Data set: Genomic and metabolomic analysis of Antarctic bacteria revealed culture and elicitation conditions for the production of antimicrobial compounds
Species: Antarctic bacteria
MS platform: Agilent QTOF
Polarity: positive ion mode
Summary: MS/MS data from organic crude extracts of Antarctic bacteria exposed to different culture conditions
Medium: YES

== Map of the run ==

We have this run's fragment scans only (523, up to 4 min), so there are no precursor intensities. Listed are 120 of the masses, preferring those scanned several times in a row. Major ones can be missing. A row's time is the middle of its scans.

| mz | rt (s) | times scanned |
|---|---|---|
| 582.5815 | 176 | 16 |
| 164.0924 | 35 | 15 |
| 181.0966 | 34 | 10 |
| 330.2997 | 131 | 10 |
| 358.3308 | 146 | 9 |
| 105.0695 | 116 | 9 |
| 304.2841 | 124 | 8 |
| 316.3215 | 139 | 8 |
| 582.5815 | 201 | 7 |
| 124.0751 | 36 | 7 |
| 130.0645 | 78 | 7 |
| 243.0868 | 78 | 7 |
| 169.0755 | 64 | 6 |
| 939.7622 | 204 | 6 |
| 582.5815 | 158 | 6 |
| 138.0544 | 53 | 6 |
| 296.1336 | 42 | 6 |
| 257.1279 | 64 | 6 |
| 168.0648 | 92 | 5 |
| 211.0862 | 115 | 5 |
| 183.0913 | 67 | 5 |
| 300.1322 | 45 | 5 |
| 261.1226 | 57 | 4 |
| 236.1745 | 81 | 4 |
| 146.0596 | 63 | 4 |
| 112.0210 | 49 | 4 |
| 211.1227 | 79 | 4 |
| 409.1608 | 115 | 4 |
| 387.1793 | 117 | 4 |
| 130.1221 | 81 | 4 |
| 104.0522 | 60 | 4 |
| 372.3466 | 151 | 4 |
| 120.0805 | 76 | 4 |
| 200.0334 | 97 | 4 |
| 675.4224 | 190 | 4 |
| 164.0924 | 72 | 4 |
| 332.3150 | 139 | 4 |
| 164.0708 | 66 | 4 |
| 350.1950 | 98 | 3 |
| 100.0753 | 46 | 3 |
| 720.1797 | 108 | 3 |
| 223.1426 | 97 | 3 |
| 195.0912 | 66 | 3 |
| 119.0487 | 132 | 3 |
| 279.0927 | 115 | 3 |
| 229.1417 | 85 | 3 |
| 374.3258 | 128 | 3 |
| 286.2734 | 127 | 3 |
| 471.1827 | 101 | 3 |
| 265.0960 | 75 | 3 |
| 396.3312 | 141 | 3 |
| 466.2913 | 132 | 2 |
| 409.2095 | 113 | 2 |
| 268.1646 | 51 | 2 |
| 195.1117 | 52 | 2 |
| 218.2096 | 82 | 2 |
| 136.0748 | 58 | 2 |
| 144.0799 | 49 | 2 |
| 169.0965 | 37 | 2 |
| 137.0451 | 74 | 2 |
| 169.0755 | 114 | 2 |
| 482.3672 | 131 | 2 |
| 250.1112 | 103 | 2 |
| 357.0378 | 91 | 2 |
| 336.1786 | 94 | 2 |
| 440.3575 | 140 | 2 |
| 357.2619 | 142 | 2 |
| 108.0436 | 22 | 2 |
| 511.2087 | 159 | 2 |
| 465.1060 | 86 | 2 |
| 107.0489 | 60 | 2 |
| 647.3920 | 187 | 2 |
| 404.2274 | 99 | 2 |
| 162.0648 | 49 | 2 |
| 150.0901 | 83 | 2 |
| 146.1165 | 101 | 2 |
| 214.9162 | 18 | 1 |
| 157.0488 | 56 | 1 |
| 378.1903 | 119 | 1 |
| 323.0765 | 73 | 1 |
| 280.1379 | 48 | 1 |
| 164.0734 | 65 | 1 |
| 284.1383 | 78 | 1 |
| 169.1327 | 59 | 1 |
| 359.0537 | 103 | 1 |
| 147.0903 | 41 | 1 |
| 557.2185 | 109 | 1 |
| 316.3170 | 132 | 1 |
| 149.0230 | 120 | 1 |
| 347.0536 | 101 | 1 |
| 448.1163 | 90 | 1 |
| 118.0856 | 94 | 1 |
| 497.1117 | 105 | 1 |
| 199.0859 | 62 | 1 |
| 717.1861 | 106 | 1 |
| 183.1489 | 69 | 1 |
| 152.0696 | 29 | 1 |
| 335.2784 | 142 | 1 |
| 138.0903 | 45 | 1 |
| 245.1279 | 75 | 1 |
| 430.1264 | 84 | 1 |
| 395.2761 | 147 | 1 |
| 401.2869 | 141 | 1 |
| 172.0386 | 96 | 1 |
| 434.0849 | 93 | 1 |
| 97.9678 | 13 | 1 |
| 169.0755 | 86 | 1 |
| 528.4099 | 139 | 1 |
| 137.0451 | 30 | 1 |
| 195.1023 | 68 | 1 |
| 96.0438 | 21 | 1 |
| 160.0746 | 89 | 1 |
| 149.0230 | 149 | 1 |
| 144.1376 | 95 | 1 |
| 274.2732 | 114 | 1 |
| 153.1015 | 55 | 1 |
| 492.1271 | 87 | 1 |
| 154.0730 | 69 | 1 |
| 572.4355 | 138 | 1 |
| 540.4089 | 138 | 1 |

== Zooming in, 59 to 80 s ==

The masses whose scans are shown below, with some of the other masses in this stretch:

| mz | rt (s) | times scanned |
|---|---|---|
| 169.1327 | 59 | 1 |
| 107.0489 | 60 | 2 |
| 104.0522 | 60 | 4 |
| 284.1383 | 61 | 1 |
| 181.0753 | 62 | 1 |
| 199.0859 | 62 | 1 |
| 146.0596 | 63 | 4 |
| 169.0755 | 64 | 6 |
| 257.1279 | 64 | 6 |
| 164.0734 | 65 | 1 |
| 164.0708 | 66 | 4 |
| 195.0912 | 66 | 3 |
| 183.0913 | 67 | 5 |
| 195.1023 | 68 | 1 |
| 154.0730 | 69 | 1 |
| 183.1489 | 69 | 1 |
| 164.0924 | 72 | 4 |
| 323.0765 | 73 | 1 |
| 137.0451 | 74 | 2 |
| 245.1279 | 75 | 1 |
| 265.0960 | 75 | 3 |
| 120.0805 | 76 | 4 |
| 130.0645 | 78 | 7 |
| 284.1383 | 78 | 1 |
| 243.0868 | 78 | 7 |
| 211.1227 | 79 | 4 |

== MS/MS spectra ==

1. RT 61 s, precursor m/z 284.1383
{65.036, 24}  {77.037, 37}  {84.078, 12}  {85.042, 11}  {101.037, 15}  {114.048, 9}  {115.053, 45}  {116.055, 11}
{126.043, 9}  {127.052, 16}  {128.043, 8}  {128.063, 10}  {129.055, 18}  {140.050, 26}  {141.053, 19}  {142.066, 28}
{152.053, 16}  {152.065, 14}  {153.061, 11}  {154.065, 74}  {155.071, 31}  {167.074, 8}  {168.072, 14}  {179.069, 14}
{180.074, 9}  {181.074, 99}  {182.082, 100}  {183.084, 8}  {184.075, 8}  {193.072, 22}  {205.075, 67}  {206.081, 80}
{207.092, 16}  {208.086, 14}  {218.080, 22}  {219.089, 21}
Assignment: Ion C16H18N3O2+, likely [M+H]+ of C16H17N3O2; structure open. Confidence 0.76. Class: Harmala alkaloids.

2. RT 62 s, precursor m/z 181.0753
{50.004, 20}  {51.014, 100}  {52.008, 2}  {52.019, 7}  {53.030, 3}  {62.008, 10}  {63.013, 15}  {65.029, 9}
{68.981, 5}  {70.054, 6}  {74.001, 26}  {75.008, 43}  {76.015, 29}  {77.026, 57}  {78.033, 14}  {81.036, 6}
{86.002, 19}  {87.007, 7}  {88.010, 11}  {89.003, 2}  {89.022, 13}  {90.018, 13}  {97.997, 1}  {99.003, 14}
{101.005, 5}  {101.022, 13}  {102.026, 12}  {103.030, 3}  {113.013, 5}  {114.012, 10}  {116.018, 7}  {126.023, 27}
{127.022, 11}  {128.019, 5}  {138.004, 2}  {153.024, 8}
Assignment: Ion formula C12H9N2+; adduct and structure open. This scan alone may not settle the call. Some main peaks are unassigned, so the spectrum may be mixed.

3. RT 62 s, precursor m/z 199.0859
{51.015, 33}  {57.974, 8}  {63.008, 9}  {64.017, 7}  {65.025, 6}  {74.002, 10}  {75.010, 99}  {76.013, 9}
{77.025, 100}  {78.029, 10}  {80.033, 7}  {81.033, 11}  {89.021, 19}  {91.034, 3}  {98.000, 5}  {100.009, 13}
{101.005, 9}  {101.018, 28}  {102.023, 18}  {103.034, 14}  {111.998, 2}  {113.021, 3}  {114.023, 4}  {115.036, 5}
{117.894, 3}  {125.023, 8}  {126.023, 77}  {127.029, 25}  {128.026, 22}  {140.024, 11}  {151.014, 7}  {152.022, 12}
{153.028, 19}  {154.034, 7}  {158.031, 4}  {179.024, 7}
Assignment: Ion formula C12H11N2O+; adduct and structure open. This scan alone may not settle the call.

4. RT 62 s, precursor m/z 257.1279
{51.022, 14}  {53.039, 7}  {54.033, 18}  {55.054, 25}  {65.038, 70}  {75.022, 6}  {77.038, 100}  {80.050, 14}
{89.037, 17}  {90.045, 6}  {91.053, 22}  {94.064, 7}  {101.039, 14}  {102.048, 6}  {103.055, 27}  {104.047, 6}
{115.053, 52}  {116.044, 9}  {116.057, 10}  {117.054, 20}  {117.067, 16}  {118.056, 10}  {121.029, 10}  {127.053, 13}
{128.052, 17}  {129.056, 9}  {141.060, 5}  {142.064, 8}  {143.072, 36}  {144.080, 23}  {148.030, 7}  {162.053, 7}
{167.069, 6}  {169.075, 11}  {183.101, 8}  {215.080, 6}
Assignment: Ion formula C15H17N2O2+; adduct and structure open. Confidence 0.96.

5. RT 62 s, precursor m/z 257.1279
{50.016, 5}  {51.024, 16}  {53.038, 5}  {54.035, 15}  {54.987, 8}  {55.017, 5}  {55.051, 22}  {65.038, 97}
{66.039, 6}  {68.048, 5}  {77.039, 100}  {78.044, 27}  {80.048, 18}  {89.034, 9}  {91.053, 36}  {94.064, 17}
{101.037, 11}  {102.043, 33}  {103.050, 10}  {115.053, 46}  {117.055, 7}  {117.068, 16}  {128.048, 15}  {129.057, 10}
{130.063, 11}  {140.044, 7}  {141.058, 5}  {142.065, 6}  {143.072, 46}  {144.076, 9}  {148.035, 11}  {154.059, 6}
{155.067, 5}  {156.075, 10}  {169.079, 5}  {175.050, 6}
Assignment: Ion formula C15H17N2O2+; adduct and structure open. Confidence 0.99.

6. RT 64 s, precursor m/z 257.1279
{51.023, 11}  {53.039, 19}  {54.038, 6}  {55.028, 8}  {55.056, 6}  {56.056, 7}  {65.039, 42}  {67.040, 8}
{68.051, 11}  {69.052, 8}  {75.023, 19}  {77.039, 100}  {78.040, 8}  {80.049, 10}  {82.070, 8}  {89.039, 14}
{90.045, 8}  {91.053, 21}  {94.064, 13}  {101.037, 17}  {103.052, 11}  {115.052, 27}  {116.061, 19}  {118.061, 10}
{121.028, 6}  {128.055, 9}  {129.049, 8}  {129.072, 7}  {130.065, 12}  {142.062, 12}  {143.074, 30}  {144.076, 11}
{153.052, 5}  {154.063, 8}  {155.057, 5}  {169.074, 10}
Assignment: Ion formula C15H17N2O2+; adduct and structure open. Confidence 0.96.

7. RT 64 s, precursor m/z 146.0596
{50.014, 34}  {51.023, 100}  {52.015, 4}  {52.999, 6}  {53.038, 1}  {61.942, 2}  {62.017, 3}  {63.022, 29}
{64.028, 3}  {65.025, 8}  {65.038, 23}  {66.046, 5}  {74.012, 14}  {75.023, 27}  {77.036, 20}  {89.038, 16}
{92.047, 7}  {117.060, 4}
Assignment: Ion formula C9H8NO+; adduct and structure open. Confidence 1.00.

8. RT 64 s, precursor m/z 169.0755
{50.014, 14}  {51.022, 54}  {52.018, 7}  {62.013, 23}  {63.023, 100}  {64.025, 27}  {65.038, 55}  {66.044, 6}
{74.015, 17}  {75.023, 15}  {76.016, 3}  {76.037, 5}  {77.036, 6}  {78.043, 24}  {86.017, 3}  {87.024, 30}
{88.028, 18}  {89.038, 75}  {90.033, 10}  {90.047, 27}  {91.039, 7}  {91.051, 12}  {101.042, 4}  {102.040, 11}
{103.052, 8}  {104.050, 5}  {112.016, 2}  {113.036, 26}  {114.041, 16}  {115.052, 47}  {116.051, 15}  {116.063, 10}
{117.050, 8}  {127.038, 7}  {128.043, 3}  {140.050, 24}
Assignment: Tentatively Norharman, c1ccc2c(c1)[nH]c1cnccc12 (C11H8N2, [M+H]+). Confidence 0.52.
Chance of each structure for C11H8N2 [M+H]+:
- Norharman, c1ccc2c(c1)[nH]c1cnccc12 0.52
- C1=Cc2c[nH]c3cccc(c23)C=N1 0.04
- something else 0.44

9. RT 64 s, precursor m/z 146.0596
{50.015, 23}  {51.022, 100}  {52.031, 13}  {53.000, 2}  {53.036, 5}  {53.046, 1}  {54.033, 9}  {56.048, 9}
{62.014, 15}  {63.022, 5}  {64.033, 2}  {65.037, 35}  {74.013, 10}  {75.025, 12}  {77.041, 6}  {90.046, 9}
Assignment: Ion formula C9H8NO+; adduct and structure open. Confidence 1.00.

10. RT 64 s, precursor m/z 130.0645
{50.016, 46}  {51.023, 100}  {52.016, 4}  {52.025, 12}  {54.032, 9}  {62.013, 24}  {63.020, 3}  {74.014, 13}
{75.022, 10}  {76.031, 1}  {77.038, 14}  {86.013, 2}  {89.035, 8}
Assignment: [M+H]+, C9H7N, c1ccc2ncccc2c1, Quinoline [level 2]. Class: Quinolines and derivatives.

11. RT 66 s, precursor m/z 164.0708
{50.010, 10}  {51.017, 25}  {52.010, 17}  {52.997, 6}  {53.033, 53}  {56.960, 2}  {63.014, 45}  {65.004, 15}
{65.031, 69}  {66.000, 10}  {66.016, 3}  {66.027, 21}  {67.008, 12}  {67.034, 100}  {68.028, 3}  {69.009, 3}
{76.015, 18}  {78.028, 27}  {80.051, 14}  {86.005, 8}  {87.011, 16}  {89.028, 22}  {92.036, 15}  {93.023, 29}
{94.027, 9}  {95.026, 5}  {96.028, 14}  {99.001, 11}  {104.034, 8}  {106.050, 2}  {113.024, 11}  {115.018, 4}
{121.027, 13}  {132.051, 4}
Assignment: Best ion formula, uncertain: C9H10NO2+. This scan alone may not settle the call. Some main peaks are unassigned, so the spectrum may be mixed.

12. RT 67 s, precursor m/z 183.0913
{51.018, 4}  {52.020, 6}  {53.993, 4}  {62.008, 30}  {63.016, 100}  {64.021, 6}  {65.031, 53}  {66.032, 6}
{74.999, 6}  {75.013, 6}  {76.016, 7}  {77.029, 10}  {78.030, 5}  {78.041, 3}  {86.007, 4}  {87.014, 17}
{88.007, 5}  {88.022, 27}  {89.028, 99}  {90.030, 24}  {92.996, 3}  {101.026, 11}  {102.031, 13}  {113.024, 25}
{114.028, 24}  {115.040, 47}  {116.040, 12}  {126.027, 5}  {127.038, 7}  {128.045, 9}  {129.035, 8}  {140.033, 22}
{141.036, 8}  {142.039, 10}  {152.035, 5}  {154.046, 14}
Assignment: Best ion formula, uncertain: C12H11N2+. This scan alone may not settle the call. Some main peaks are unassigned, so the spectrum may be mixed.

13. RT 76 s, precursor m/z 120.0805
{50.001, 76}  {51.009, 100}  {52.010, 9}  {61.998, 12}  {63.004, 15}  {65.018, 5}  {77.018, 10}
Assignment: Ion formula C8H10N+; adduct and structure open. Confidence 0.99.

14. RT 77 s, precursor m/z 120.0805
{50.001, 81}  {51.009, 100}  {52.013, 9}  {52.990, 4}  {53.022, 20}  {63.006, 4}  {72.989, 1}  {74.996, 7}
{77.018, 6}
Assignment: Ion formula C8H10N+; adduct and structure open. Confidence 0.99.

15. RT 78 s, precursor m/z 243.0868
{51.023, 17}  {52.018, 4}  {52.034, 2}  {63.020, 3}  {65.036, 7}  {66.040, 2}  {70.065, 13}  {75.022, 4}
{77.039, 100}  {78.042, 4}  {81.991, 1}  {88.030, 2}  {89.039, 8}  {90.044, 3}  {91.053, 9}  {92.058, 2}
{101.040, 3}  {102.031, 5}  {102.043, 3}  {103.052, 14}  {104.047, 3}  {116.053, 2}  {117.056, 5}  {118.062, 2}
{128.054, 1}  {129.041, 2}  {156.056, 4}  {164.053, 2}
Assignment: Level 2: lumichrome | C12H10N4O2 | [M+H]+ | Cc1cc2nc3[nH]c(=O)[nH]c(=O)c3nc2cc1C No standard was run, so an isomer is possible. Class: Organoheterocyclic compounds > Pteridines and derivatives.

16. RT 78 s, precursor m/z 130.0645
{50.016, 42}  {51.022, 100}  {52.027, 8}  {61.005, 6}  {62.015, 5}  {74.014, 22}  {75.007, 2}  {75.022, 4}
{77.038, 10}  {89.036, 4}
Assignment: Quinoline, C9H7N, [M+H]+, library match (level 2). SMILES c1ccc2ncccc2c1 No standard was run, so an isomer is possible. Class: Organoheterocyclic compounds / Quinolines and derivatives.

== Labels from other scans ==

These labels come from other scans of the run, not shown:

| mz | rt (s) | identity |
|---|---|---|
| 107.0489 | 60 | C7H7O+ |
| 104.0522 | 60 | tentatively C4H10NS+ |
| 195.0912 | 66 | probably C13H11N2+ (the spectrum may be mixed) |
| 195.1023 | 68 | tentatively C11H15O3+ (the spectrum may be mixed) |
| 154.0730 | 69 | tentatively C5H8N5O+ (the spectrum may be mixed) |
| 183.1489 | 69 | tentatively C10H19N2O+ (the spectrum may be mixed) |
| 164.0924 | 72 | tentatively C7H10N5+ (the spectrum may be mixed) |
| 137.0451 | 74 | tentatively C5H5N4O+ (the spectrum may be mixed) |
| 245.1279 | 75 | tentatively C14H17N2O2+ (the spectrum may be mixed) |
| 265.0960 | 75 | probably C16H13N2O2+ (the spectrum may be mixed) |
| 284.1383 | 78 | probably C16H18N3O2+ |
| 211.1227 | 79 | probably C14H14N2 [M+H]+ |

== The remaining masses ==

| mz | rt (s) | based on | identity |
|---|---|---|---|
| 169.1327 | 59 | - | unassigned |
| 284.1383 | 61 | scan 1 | probably C16H17N3O2 [M+H]+ |
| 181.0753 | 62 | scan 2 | probably C12H9N2+ (the spectrum may be mixed) |
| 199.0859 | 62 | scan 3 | probably C12H11N2O+ |
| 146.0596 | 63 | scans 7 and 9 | C9H8NO+ |
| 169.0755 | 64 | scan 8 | tentatively Norharman, C11H8N2 [M+H]+ |
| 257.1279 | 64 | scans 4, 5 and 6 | C15H17N2O2+ |
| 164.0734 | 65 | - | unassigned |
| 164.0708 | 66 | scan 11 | tentatively C9H10NO2+ (the spectrum may be mixed) |
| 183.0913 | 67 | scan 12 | tentatively C12H11N2+ (the spectrum may be mixed) |
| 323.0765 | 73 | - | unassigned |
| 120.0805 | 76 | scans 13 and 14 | C8H10N+ |
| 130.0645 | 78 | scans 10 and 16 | putatively Quinoline, C9H7N [M+H]+ |
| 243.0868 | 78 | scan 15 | putatively lumichrome, C12H10N4O2 [M+H]+ |